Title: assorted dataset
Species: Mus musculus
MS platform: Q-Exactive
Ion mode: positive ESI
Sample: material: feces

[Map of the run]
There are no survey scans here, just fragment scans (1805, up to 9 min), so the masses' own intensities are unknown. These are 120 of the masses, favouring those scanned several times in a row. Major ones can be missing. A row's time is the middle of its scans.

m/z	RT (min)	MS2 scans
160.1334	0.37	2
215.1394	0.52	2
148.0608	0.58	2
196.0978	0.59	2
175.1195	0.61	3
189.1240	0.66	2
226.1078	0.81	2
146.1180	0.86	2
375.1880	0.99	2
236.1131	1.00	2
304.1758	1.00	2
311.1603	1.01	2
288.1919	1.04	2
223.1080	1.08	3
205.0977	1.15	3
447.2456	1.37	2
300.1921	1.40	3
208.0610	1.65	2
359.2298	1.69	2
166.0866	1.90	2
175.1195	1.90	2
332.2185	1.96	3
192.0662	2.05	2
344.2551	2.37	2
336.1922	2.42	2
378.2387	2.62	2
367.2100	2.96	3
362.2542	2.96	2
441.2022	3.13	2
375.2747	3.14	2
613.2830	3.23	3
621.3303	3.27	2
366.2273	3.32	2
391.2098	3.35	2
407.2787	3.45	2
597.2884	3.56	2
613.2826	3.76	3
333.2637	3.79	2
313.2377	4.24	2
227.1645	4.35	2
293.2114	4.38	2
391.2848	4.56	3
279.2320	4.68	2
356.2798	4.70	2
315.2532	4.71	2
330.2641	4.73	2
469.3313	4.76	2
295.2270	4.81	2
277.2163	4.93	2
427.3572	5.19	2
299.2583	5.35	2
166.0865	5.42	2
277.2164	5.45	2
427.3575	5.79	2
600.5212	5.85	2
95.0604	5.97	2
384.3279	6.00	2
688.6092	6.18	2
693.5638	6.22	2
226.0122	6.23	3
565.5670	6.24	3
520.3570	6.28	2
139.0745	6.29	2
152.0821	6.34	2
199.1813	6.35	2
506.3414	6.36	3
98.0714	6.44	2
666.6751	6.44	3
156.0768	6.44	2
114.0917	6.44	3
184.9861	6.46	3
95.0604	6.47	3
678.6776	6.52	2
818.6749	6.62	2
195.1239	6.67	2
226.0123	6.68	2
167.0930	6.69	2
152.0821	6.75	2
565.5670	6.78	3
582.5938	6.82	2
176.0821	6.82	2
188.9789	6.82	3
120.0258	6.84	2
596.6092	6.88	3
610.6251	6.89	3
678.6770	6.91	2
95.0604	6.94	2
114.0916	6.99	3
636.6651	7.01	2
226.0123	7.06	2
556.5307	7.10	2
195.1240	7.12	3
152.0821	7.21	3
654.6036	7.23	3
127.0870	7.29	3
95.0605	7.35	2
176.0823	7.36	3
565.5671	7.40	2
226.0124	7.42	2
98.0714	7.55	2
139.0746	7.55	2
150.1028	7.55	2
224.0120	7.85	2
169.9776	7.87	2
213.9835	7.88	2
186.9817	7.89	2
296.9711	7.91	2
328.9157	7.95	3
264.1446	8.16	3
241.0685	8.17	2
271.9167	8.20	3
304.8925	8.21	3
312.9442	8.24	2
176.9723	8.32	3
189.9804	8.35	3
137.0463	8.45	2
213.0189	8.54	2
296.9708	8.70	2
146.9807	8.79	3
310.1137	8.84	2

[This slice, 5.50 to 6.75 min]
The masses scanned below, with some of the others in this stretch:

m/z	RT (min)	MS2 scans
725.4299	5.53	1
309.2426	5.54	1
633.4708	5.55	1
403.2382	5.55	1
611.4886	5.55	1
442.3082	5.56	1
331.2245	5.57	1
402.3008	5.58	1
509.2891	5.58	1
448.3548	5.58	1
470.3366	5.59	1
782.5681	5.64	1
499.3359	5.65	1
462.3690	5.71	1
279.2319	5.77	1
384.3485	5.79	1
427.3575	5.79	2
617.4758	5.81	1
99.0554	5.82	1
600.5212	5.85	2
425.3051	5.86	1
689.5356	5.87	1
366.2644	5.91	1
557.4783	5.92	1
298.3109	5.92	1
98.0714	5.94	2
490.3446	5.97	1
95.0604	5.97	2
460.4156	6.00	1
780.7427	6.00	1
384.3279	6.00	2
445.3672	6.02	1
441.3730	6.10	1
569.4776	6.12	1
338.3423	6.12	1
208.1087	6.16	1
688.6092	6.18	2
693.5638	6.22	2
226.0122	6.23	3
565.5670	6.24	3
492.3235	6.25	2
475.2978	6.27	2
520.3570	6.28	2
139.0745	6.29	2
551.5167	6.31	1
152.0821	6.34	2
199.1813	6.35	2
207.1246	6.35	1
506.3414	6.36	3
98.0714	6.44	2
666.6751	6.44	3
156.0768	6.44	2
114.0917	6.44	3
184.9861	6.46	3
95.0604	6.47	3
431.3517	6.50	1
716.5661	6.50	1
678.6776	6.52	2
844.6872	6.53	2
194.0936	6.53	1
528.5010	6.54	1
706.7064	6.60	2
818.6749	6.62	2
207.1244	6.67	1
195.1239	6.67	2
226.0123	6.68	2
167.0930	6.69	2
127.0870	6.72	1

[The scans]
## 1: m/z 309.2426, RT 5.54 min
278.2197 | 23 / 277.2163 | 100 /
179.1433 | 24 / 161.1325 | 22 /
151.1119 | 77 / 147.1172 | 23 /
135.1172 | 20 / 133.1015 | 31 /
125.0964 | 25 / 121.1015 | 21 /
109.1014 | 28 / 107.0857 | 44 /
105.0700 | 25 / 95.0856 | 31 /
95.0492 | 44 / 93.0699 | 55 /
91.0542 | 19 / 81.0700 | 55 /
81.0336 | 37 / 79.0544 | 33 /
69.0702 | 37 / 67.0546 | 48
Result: Likely the lipid FA 18:3;O methyl ester (C19H32O3, [M+H]+). (p = 0.75).
Peaks:
  67.0546 = C5H7+
  69.0702 = C5H9+
  79.0544 = C6H7+
  81.0336 = C5H5O+
  81.0700 = C6H9+
  91.0542 = C7H7+
  93.0699 = C7H9+
  95.0492 = C6H7O+
  95.0856 = C7H11+
  105.0700 = C8H9+
  107.0857 = C8H11+
  109.1014 = C8H13+
  121.1015 = C9H13+
  125.0964 = C8H13O+
  133.1015 = C10H13+
  135.1172 = C10H15+
  147.1172 = C11H15+
  151.1119 = C10H15O+
  161.1325 = C12H17+
  179.1433 = C12H19O+
  277.2163 = C18H29O2+ loss of CH4O

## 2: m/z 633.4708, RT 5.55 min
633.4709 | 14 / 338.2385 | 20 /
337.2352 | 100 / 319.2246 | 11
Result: Ion C36H66NaO7+, likely [M+Na]+ of C36H66O7; structure open. (p = 0.71).
Peaks:
  319.2246 = C18H32NaO3+
  337.2352 = C18H34NaO4+
  633.4709 = C36H66NaO7+ (precursor)
Ranked candidates for C36H66O7 [M+Na]+:
  0.06 CCCCCC=CCC(O)C(O)CCCCCCCC(=O)OC(CCCCCCCC(=O)O)C(O)CC=CCCCCC (in silico)
  0.03 CCCCCC=CCC(O)C(O)CCCCCCCC(=O)OC(CC=CCCCCC)C(O)CCCCCCCC(=O)O (in silico)
  0.03 CCCCCCC(O)CC=CCCCCCCC(O)C(=O)OC(CCCCCCC=CCC(O)CCCCCC)C(=O)O (in silico)
  0.88 none of these

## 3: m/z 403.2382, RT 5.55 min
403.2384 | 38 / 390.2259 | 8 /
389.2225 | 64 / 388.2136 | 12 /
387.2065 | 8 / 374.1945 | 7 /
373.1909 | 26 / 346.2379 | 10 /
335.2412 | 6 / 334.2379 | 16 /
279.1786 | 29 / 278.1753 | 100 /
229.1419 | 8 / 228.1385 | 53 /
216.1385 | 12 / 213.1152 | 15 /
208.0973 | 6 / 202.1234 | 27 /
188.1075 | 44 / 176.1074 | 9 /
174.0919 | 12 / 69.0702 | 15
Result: Candidate ion formulas, none certain: C18H35N4O4S+ 0.09. Low-mass fragments fit 69.0702 C5H9+.

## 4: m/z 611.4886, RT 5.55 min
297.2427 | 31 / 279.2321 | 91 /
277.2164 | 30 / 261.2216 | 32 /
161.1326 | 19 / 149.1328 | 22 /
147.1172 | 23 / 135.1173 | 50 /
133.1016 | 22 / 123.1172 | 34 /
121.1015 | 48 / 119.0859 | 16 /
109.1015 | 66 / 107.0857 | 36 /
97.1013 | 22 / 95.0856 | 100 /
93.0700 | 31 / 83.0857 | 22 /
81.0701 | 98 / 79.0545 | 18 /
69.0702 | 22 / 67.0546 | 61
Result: Elutes with scan 2, and the two masses fit one molecule, C36H66O7, as [M+Na]+ there and [M+H]+ here. That would make the ion C36H67O7+.
Peaks:
  67.0546 = C5H7+
  69.0702 = C5H9+
  79.0545 = C6H7+
  81.0701 = C6H9+
  83.0857 = C6H11+
  93.0700 = C7H9+
  95.0856 = C7H11+
  97.1013 = C7H13+
  107.0857 = C8H11+
  109.1015 = C8H13+
  119.0859 = C9H11+
  121.1015 = C9H13+
  123.1172 = C9H15+
  133.1016 = C10H13+
  135.1173 = C10H15+
  147.1172 = C11H15+
  149.1328 = C11H17+
  161.1326 = C12H17+
  261.2216 = C18H29O+
  277.2164 = C18H29O2+
  279.2321 = C18H31O2+
  297.2427 = C18H33O3+
Ranked candidates for C36H68O8 [M+H-H2O]+:
  0.07 CCCCCC=CCC(O)C(O)CCCCCCCC(=O)OC(CCCCCCCC(=O)O)C(O)CCCCCCCCO (in silico)
  0.06 CCCCCC=CCC(O)C(O)CCCCCCCC(=O)OC(CCCCCCCC(=O)O)C(O)CC(O)CCCCCC (in silico)
  0.87 none of these

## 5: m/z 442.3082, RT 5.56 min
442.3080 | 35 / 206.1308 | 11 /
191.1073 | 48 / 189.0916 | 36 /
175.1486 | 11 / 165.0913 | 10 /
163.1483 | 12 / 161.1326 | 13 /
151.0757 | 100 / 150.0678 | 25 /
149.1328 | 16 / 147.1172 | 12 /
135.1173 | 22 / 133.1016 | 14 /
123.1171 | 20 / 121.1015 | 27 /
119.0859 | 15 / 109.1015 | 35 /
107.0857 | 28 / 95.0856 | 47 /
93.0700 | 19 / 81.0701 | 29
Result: Candidate ion formulas, none certain: C24H45NO4P+ 0.63; C26H40N3O3+ 0.12. The first would be C24H44NO4P as [M+H]+. If C24H45NO4P+: assigned ions: 175.1486 C13H19+, 163.1483 C12H19+, 161.1326 C12H17+, 149.1328 C11H17+, 147.1172 C11H15+, 135.1173 C10H15+, 133.1016 C10H13+, 123.1171 C9H15+, 121.1015 C9H13+, 119.0859 C9H11+, 109.1015 C8H13+, 107.0857 C8H11+, 95.0856 C7H11+, 93.0700 C7H9+, 81.0701 C6H9+.

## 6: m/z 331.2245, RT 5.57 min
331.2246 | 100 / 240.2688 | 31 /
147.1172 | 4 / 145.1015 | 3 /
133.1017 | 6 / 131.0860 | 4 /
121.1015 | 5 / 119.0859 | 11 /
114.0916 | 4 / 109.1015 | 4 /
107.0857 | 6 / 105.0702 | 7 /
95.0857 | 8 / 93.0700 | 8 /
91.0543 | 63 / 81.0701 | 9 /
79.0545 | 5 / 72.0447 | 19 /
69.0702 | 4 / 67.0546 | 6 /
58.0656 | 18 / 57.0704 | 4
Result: Elutes with scan 1, and together they fit one molecule, C19H32O3, as [M+H]+ there and [M+Na]+ here. Tentatively the lipid FA 18:3;O methyl ester (C19H32O3, [M+Na]+). This ion alone may not settle the call. (p = 0.58).
Peaks:
  57.0704 = C4H9+
  67.0546 = C5H7+
  69.0702 = C5H9+
  79.0545 = C6H7+
  81.0701 = C6H9+
  91.0543 = C7H7+
  93.0700 = C7H9+
  95.0857 = C7H11+
  105.0702 = C8H9+
  107.0857 = C8H11+
  109.1015 = C8H13+
  119.0859 = C9H11+
  121.1015 = C9H13+
  131.0860 = C10H11+
  133.1017 = C10H13+
  145.1015 = C11H13+
  147.1172 = C11H15+
  331.2246 = C19H32NaO3+ (precursor)

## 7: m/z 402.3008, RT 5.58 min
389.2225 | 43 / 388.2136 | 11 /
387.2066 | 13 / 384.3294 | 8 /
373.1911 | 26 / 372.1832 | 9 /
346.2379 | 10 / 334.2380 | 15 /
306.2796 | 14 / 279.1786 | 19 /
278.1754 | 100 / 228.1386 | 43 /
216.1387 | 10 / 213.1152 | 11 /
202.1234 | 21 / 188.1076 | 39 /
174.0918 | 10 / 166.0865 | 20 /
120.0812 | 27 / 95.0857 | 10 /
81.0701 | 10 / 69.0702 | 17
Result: Ion C25H40NO3+, likely [M+H]+ of C25H39NO3; structure open. (p = 0.94).
Peaks:
  69.0702 = C5H9+
  81.0701 = C6H9+
  95.0857 = C7H11+
  120.0812 = C8H10N+
  166.0865 = C9H12NO2+
  174.0918 = C11H12NO+
  188.1076 = C12H14NO+
  202.1234 = C13H16NO+
  213.1152 = C14H15NO+•
  216.1387 = C14H18NO+
  228.1386 = C15H18NO+
  278.1754 = C16H24NO3+
  306.2796 = C20H36NO+ loss of C5H4O2
  334.2380 = C20H32NO3+ loss of C5H8
  346.2379 = C21H32NO3+ loss of C4H8

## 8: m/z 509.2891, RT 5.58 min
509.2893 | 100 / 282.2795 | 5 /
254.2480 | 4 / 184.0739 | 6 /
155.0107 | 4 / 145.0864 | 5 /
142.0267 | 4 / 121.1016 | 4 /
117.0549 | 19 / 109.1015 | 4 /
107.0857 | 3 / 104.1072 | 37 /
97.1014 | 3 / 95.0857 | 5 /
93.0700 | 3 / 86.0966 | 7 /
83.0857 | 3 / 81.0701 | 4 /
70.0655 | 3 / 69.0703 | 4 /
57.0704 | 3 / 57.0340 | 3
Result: Tentative composition C23H45N2O8S+. This spectrum alone may not be enough to confirm it. (p = 0.56).
Peaks:
  57.0340 = C3H5O+
  57.0704 = C4H9+
  69.0703 = C5H9+
  70.0655 = C4H8N+
  81.0701 = C6H9+
  83.0857 = C6H11+
  86.0966 = C5H12N+
  93.0700 = C7H9+
  95.0857 = C7H11+
  97.1014 = C7H13+
  104.1072 = C5H14NO+
  107.0857 = C8H11+
  109.1015 = C8H13+
  117.0549 = C5H9O3+
  121.1016 = C9H13+
  142.0267 = C6H6O4+•
  145.0864 = C7H13O3+
  254.2480 = C16H32NO+
  282.2795 = C18H36NO+
  509.2893 = C23H45N2O8S+ (precursor)
Ranked candidates for C23H44N2O8S [M+H]+:
  0.10 C[N+](C)(C)CC(CC(=O)[O-])OC(=O)CCCCCCCCCCCCC(=O)NCCS(=O)(=O)O (in silico)
  0.90 none of these

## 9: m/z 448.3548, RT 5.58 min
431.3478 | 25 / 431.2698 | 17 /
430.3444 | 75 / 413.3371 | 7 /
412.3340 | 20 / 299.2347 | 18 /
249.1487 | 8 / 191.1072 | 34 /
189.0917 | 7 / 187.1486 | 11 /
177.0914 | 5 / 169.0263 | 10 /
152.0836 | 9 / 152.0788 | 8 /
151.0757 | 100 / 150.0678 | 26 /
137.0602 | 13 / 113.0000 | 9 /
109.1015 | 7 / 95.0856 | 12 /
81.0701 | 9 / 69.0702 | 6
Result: Candidate ion formulas, none certain: C26H46N3O3+ 0.65. The first would be C26H45N3O3 as [M+H]+. If C26H46N3O3+: fragment formulas: 430.3444 C26H44N3O2+, 412.3340 C26H42N3O+, 299.2347 C16H31N2O3+, 249.1487 C15H21O3+, 191.1072 C12H15O2+, 189.0917 C12H13O2+, 187.1486 C14H19+, 177.0914 C11H13O2+, 151.0757 C9H11O2+, 137.0602 C8H9O2+, 109.1015 C8H13+, 95.0856 C7H11+, 81.0701 C6H9+, 69.0702 C5H9+. Mass differences fit H2O to 430.3444, 2 H2O to 412.3340.

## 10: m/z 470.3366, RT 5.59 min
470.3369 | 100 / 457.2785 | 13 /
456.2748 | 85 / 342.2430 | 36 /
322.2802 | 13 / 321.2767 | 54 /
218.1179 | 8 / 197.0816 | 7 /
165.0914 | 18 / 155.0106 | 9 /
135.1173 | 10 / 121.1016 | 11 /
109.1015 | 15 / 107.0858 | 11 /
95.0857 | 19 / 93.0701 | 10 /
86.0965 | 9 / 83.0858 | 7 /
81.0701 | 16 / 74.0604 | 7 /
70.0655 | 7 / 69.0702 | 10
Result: Low-mass fragments fit 135.1173 C10H15+, 121.1016 C9H13+, 109.1015 C8H13+, 107.0858 C8H11+, 95.0857 C7H11+, 93.0701 C7H9+, 86.0965 C5H12N+, 83.0858 C6H11+, 81.0701 C6H9+, 74.0604 C3H8NO+, 70.0655 C4H8N+, 69.0702 C5H9+.

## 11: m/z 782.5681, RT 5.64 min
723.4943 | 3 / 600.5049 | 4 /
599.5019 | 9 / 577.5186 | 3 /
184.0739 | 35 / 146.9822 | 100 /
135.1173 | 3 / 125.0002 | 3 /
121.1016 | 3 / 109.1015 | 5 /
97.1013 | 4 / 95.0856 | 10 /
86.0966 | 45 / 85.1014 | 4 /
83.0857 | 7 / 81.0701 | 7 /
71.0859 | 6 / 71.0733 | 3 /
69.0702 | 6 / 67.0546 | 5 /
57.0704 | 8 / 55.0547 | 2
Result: Lipid PC 34:1 (C42H82NO8P, [M+Na]+); chains and positions are not fixed. (p = 0.93).
Peaks:
  57.0704 = C4H9+
  67.0546 = C5H7+
  69.0702 = C5H9+
  71.0859 = C5H11+
  81.0701 = C6H9+
  83.0857 = C6H11+
  86.0966 = C5H12N+
  95.0856 = C7H11+
  109.1015 = C8H13+
  146.9822 = C2H5NaO4P+
  599.5019 = C37H68NaO4+

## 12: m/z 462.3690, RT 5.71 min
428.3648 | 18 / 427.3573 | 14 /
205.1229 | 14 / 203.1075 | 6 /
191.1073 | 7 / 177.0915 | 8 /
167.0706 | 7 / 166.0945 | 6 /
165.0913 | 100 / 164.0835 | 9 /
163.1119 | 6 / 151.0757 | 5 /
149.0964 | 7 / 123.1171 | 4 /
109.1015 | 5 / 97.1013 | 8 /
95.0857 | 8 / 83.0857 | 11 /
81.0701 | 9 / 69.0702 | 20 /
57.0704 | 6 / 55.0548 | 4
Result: Formula only (level 4): C27H47N3O3, [M+H]+.
Peaks:
  57.0704 = C4H9+
  69.0702 = C5H9+
  81.0701 = C6H9+
  83.0857 = C6H11+
  95.0857 = C7H11+
  97.1013 = C7H13+
  109.1015 = C8H13+
  149.0964 = C10H13O+
  151.0757 = C9H11O2+
  163.1119 = C11H15O+
  165.0913 = C10H13O2+
  167.0706 = C9H11O3+
  177.0915 = C11H13O2+
  191.1073 = C12H15O2+
  203.1075 = C13H15O2+
  205.1229 = C13H17O2+
  427.3573 = C27H45N3O+•

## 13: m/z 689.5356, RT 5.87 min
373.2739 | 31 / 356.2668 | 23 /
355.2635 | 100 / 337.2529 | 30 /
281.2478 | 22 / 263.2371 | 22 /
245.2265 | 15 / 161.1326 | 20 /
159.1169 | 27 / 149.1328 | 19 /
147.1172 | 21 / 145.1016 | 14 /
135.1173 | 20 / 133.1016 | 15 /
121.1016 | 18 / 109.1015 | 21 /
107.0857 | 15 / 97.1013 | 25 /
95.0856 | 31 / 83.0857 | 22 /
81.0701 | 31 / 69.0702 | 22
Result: Candidate ion formulas, none certain: C42H73O7+ 0.89. The first would be C42H72O7 as [M+H]+. If C42H73O7+: peaks explained: 373.2739 C24H37O3+, 355.2635 C24H35O2+, 337.2529 C24H33O+, 281.2478 C18H33O2+, 263.2371 C18H31O+, 245.2265 C18H29+, 161.1326 C12H17+, 159.1169 C12H15+, 149.1328 C11H17+, 147.1172 C11H15+, 145.1016 C11H13+, 135.1173 C10H15+, 133.1016 C10H13+, 121.1016 C9H13+, 109.1015 C8H13+, 107.0857 C8H11+, 97.1013 C7H13+, 95.0856 C7H11+, 83.0857 C6H11+, 81.0701 C6H9+, 69.0702 C5H9+.

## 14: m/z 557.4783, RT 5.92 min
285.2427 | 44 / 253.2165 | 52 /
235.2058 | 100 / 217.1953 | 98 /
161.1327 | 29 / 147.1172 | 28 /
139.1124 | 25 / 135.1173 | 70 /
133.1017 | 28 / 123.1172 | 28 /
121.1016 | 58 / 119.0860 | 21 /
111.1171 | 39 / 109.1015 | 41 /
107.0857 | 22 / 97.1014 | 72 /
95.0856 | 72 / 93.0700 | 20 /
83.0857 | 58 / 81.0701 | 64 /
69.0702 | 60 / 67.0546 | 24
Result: Formula only (level 4): C33H64O6, [M+H]+.
Peaks:
  67.0546 = C5H7+
  69.0702 = C5H9+
  81.0701 = C6H9+
  83.0857 = C6H11+
  93.0700 = C7H9+
  95.0856 = C7H11+
  97.1014 = C7H13+
  107.0857 = C8H11+
  109.1015 = C8H13+
  111.1171 = C8H15+
  119.0860 = C9H11+
  121.1016 = C9H13+
  123.1172 = C9H15+
  133.1017 = C10H13+
  135.1173 = C10H15+
  139.1124 = C9H15O+
  147.1172 = C11H15+
  161.1327 = C12H17+
  217.1953 = C16H25+
  235.2058 = C16H27O+
  253.2165 = C16H29O2+
  285.2427 = C17H33O3+

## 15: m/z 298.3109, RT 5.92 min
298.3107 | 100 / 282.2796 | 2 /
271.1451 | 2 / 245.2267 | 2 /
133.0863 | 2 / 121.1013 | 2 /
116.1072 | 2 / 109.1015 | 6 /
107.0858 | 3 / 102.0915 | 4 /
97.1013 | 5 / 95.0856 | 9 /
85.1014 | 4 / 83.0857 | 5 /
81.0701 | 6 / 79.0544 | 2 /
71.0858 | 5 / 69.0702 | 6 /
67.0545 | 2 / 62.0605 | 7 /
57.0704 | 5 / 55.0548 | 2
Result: Tentative composition C19H40NO+. (p = 0.90).
Peaks:
  55.0548 = C4H7+
  57.0704 = C4H9+
  62.0605 = C2H8NO+
  67.0545 = C5H7+
  69.0702 = C5H9+
  71.0858 = C5H11+
  79.0544 = C6H7+
  81.0701 = C6H9+
  83.0857 = C6H11+
  85.1014 = C6H13+
  95.0856 = C7H11+
  97.1013 = C7H13+
  102.0915 = C5H12NO+
  107.0858 = C8H11+
  109.1015 = C8H13+
  116.1072 = C6H14NO+
  121.1013 = C9H13+
  282.2796 = C18H36NO+ loss of CH4
  298.3107 = C19H40NO+ (precursor)

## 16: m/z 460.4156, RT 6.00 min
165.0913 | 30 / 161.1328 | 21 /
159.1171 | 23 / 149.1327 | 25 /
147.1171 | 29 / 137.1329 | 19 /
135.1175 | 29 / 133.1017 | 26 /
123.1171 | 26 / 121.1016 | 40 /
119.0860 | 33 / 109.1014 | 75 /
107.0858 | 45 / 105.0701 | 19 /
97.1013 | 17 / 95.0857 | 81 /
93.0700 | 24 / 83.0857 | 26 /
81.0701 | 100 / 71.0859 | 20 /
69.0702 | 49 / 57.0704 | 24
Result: Ion C30H54NO2+, likely [M+NH4]+ of C30H50O2; structure open. (p = 0.93). Likely class: Prenol lipids.
Peaks:
  57.0704 = C4H9+
  69.0702 = C5H9+
  71.0859 = C5H11+
  81.0701 = C6H9+
  83.0857 = C6H11+
  93.0700 = C7H9+
  95.0857 = C7H11+
  97.1013 = C7H13+
  105.0701 = C8H9+
  107.0858 = C8H11+
  109.1014 = C8H13+
  119.0860 = C9H11+
  121.1016 = C9H13+
  123.1171 = C9H15+
  133.1017 = C10H13+
  135.1175 = C10H15+
  137.1329 = C10H17+
  147.1171 = C11H15+
  149.1327 = C11H17+
  159.1171 = C12H15+
  161.1328 = C12H17+
  165.0913 = C10H13O2+
Ranked candidates for C30H50O2 [M+NH4]+:
  0.20 diepoxysqualene, CC(=CCCC=C(C)CCC=C(C)CCC1OC1(C)C)CCC=C(C)CCC1OC1(C)C
  0.03 CC(=CCCC=C(C)CCC1OC1(C)C)CCC=C(C)CCC=C(C)CCC1OC1(C)C
  0.77 none of these

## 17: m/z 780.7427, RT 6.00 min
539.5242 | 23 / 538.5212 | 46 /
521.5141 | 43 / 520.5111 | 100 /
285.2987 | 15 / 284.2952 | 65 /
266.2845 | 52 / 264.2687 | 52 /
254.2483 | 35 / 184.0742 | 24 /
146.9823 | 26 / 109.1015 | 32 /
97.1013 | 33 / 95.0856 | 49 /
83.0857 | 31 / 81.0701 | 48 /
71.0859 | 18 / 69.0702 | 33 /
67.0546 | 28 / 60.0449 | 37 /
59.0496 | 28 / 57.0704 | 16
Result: Tentatively CCCCCCCCCCCCCCCC(O)C(CO)NC(=O)CC(CCCCCCCCCCCCC)OC(=O)CCCCCCCCCCCCCC or a related isomer (C49H97NO5, [M+H]+). (p = 0.52). Likely class: Fatty Acyls.
Peaks:
  57.0704 = C4H9+
  59.0496 = C3H7O+
  60.0449 = C2H6NO+
  67.0546 = C5H7+
  69.0702 = C5H9+
  71.0859 = C5H11+
  81.0701 = C6H9+
  83.0857 = C6H11+
  95.0856 = C7H11+
  97.1013 = C7H13+
  109.1015 = C8H13+
  254.2483 = C16H32NO+
  264.2687 = C18H34N+
  266.2845 = C18H36N+
  284.2952 = C18H38NO+
  520.5111 = C34H66NO2+
  538.5212 = C34H68NO3+
Ranked candidates for C49H97NO5 [M+H]+:
  0.41 CCCCCCCCCCCCCCCC(O)C(CO)NC(=O)CC(CCCCCCCCCCCCC)OC(=O)CCCCCCCCCCCCCC
  0.59 none of these

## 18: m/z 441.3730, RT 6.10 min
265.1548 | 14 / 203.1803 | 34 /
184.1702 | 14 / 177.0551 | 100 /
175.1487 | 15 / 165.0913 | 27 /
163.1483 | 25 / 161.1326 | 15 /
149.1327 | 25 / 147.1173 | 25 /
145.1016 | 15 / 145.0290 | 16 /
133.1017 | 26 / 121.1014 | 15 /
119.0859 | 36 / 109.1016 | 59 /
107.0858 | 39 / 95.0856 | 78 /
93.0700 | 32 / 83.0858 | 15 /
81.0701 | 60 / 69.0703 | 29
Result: Composition C30H49O2+; not identified further. (p = 1.00). Likely class: Prenol lipids.
Peaks:
  69.0703 = C5H9+
  81.0701 = C6H9+
  83.0858 = C6H11+
  93.0700 = C7H9+
  95.0856 = C7H11+
  107.0858 = C8H11+
  109.1016 = C8H13+
  119.0859 = C9H11+
  121.1014 = C9H13+
  133.1017 = C10H13+
  145.0290 = C9H5O2+
  145.1016 = C11H13+
  147.1173 = C11H15+
  149.1327 = C11H17+
  161.1326 = C12H17+
  163.1483 = C12H19+
  165.0913 = C10H13O2+
  175.1487 = C13H19+
  203.1803 = C15H23+

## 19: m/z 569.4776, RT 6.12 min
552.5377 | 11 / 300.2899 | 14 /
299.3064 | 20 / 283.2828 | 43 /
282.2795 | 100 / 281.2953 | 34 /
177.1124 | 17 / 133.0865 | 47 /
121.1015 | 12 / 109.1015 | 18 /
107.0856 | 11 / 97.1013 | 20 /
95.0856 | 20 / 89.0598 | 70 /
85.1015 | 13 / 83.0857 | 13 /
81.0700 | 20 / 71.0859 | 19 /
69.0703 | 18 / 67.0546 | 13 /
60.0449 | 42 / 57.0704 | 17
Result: Low-mass fragments fit 133.0865 C6H13O3+, 121.1015 C9H13+, 109.1015 C8H13+, 107.0856 C8H11+, 97.1013 C7H13+, 95.0856 C7H11+, 89.0598 C4H9O2+, 85.1015 C6H13+, 83.0857 C6H11+, 81.0700 C6H9+, 71.0859 C5H11+, 69.0703 C5H9+, 67.0546 C5H7+, 60.0449 C2H6NO+, 57.0704 C4H9+. Possible markers: 133.0865 (polyethylene glycol unit), 89.0598 (polyethylene glycol unit).

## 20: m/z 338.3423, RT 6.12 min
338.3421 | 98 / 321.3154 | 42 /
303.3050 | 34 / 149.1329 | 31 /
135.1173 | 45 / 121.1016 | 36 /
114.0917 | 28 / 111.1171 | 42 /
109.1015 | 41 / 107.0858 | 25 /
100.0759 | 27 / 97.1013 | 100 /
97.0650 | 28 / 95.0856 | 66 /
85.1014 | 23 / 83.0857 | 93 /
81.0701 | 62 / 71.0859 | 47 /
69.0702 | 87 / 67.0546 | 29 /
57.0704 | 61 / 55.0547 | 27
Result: Composition C22H44NO+; not identified further. (p = 1.00). Likely class: Fatty Acyls.
Peaks:
  55.0547 = C4H7+
  57.0704 = C4H9+
  67.0546 = C5H7+
  69.0702 = C5H9+
  71.0859 = C5H11+
  81.0701 = C6H9+
  83.0857 = C6H11+
  85.1014 = C6H13+
  95.0856 = C7H11+
  97.0650 = C6H9O+
  97.1013 = C7H13+
  100.0759 = C5H10NO+
  107.0858 = C8H11+
  109.1015 = C8H13+
  111.1171 = C8H15+
  114.0917 = C6H12NO+
  121.1016 = C9H13+
  135.1173 = C10H15+
  149.1329 = C11H17+
  303.3050 = C22H39+ loss of H2O + NH3
  321.3154 = C22H41O+ loss of NH3
  338.3421 = C22H44NO+ (precursor)

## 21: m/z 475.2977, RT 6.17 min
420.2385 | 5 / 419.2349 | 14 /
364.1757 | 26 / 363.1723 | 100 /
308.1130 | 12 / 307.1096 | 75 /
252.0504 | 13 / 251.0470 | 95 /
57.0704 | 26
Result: Ion C28H44O4P+, likely [M+H]+ of C28H43O4P; structure open. (p = 0.90). Likely class: Organic phosphoric acids and derivatives.
Peaks:
  57.0704 = C4H9+
  251.0470 = C12H12O4P+
  307.1096 = C16H20O4P+
  363.1723 = C20H28O4P+
  419.2349 = C24H36O4P+ loss of C4H8

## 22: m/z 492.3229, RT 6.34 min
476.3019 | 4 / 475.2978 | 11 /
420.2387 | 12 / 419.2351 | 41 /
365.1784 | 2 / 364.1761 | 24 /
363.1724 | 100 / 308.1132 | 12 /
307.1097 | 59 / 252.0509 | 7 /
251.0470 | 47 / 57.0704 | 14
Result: Comes out with scan 21, and the two masses fit one molecule, C28H43O4P, as [M+H]+ there and [M+NH4]+ here. Tentatively bis(2,4-ditert-butylphenyl) hydrogen phosphate, CC(C)(C)c1ccc(OP(=O)(O)Oc2ccc(C(C)(C)C)cc2C(C)(C)C)c(C(C)(C)C)c1 (C28H43O4P, [M+NH4]+). (p = 0.64). Likely class: Organic phosphoric acids and derivatives.
Peaks:
  57.0704 = C4H9+
  251.0470 = C12H12O4P+
  307.1097 = C16H20O4P+
  363.1724 = C20H28O4P+
  419.2351 = C24H36O4P+ loss of C4H11N
  475.2978 = C28H44O4P+ loss of NH3
Ranked candidates for C28H43O4P [M+NH4]+:
  0.64 bis(2,4-ditert-butylphenyl) hydrogen phosphate, CC(C)(C)c1ccc(OP(=O)(O)Oc2ccc(C(C)(C)C)cc2C(C)(C)C)c(C(C)(C)C)c1
  0.04 bis(2,6-ditert-butylphenyl) hydrogen phosphate, CC(C)(C)c1cccc(C(C)(C)C)c1OP(=O)(O)Oc1c(C(C)(C)C)cccc1C(C)(C)C
  0.03 bis(3,5-ditert-butylphenyl) hydrogen phosphate, CC(C)(C)c1cc(OP(=O)(O)Oc2cc(C(C)(C)C)cc(C(C)(C)C)c2)cc(C(C)(C)C)c1
  0.29 none of these

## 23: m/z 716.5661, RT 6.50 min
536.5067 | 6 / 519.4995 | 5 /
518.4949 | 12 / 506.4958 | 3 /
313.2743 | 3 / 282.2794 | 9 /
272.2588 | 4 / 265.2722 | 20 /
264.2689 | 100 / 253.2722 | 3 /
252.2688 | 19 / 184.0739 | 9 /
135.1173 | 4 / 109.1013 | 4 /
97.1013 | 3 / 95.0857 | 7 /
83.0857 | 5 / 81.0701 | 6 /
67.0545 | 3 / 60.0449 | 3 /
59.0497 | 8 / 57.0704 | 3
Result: Likely the lipid HexCer 34:1;O3 (C40H77NO9, [M+H]+). (p = 0.73).
Peaks:
  59.0497 = C3H7O+
  81.0701 = C6H9+
  83.0857 = C6H11+
  95.0857 = C7H11+
  252.2688 = C17H34N+
  264.2689 = C18H34N+
  282.2794 = C18H36NO+
  518.4949 = C34H64NO2+
  536.5067 = C34H66NO3+

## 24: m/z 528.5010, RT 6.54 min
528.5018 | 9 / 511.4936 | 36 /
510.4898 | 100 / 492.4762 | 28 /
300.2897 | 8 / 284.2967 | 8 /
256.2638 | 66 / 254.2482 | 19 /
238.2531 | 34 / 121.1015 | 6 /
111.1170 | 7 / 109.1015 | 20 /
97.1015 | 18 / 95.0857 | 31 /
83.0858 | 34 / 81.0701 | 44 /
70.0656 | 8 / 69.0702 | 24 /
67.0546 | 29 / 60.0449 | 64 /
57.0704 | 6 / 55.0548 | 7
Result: Ion C32H66NO4+, likely [M+H]+ of C32H65NO4; structure open. (p = 0.98). Likely class: Sphingolipids.
Peaks:
  55.0548 = C4H7+
  57.0704 = C4H9+
  60.0449 = C2H6NO+
  67.0546 = C5H7+
  69.0702 = C5H9+
  70.0656 = C4H8N+
  81.0701 = C6H9+
  83.0858 = C6H11+
  95.0857 = C7H11+
  97.1015 = C7H13+
  109.1015 = C8H13+
  111.1170 = C8H15+
  121.1015 = C9H13+
  238.2531 = C16H32N+
  254.2482 = C16H32NO+
  256.2638 = C16H34NO+
  300.2897 = C18H38NO2+
  510.4898 = C32H64NO3+ loss of H2O
  528.5018 = C32H66NO4+ (precursor)

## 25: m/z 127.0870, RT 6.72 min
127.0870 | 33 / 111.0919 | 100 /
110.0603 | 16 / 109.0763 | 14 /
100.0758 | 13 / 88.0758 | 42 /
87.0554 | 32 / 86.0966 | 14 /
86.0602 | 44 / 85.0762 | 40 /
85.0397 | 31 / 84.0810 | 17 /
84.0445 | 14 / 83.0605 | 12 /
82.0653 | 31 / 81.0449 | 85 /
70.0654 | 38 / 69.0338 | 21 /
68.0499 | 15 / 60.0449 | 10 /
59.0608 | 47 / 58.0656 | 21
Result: Composition C6H11N2O+; not identified further. (p = 0.97).
Peaks:
  58.0656 = C3H8N+ loss of C3H3NO
  59.0608 = C2H7N2+ loss of C4H4O
  60.0449 = C2H6NO+ loss of C4H5N
  68.0499 = C4H6N+ loss of C2H5NO
  69.0338 = C4H5O+ loss of C2H6N2
  70.0654 = C4H8N+ loss of C2H3NO
  81.0449 = C4H5N2+ loss of C2H6O
  82.0653 = C5H8N+ loss of CH3NO
  83.0605 = C4H7N2+ loss of C2H4O
  84.0445 = C4H6NO+ loss of C2H5N
  84.0810 = C5H10N+ loss of HNCO
  85.0397 = C3H5N2O+ loss of C3H6
  85.0762 = C4H9N2+ loss of C2H2O
  86.0602 = C4H8NO+ loss of C2H3N
  87.0554 = C3H7N2O+ loss of C3H4
  88.0758 = C4H10NO+ loss of C2HN
  100.0758 = C5H10NO+ loss of HCN
  109.0763 = C6H9N2+ loss of H2O
  110.0603 = C6H8NO+ loss of NH3
  127.0870 = C6H11N2O+ (precursor)

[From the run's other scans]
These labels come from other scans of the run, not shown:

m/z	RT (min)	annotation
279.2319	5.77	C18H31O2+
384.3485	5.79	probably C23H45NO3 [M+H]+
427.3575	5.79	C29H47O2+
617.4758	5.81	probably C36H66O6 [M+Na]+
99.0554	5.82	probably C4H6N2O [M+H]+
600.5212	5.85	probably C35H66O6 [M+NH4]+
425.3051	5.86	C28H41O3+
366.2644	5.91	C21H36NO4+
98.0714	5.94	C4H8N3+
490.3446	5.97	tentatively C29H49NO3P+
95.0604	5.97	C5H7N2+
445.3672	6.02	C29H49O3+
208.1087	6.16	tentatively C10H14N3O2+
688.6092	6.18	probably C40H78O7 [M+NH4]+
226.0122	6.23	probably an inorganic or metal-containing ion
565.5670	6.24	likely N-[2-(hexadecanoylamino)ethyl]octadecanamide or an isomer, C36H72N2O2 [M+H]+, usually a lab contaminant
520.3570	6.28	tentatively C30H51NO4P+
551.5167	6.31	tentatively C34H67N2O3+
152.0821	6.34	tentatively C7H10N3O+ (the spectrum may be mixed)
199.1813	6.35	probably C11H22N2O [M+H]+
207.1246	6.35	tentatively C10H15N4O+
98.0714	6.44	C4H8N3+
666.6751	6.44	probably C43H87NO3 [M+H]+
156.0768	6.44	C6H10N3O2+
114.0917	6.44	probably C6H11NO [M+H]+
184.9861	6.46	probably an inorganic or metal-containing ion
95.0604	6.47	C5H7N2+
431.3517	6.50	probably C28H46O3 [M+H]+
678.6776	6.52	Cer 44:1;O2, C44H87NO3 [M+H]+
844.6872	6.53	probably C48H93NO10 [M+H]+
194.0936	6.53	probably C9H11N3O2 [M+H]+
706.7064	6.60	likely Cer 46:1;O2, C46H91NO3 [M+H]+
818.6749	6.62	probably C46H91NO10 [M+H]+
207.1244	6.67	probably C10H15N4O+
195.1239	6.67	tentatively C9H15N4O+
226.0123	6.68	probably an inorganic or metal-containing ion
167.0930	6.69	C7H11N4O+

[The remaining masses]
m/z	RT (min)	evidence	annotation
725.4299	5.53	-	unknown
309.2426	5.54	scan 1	likely FA 18:3;O methyl ester, C19H32O3 [M+H]+
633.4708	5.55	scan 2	probably C36H66O7 [M+Na]+
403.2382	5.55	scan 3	unknown
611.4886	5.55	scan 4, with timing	probably [M+H]+ of the molecule that gives 633.4708 (C36H66O7)
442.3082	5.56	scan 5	unknown
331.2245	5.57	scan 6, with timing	probably [M+Na]+ of the molecule that gives 309.2426 (likely FA 18:3;O methyl ester)
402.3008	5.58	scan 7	probably C25H39NO3 [M+H]+
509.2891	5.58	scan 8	tentatively C23H45N2O8S+
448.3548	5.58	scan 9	unknown
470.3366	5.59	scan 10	unknown
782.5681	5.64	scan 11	PC 34:1, C42H82NO8P [M+Na]+
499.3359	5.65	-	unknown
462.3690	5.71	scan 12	probably C27H47N3O3 [M+H]+
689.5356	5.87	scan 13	unknown
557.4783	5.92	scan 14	probably C33H64O6 [M+H]+
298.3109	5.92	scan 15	tentatively C19H40NO+
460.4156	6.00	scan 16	probably C30H50O2 [M+NH4]+
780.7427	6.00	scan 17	tentatively CCCCCCCCCCCCCCCC(O)C(CO)NC(=O)CC(CCCCCCCCCCCCC)OC(=O)CCCCCCCCCCCCCC or an isomer, C49H97NO5 [M+H]+
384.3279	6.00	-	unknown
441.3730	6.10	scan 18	C30H49O2+
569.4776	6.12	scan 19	unknown
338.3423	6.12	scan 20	C22H44NO+
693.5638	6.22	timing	probably [M+Na]+ of the molecule that gives 688.6092 (C40H78O7)
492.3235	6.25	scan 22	tentatively bis(2,4-ditert-butylphenyl) hydrogen phosphate, C28H43O4P [M+NH4]+, usually a lab contaminant
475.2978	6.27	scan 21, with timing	probably [M+H]+ of the molecule that gives 492.3235 (C28H43O4P), usually a lab contaminant
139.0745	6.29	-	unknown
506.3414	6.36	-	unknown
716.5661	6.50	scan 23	likely HexCer 34:1;O3, C40H77NO9 [M+H]+
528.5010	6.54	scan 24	probably C32H65NO4 [M+H]+
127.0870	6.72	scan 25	C6H11N2O+

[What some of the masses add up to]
- At 5.54 min, 2 masses probably come from one molecule, likely FA 18:3;O methyl ester (C19H32O3): 309.2426 [M+H]+ and 331.2245 [M+Na]+.
- At 5.55 min, 2 masses probably come from one molecule, C36H66O7: 633.4708 [M+Na]+ and 611.4886 [M+H]+.
- At 6.18 min, 2 masses probably come from one molecule, C40H78O7: 688.6092 [M+NH4]+ and 693.5638 [M+Na]+.
- At 6.25 min, 2 masses probably come from one molecule, tentatively bis(2,4-ditert-butylphenyl) hydrogen phosphate (C28H43O4P), usually a lab contaminant: 492.3235 [M+NH4]+ and 475.2978 [M+H]+.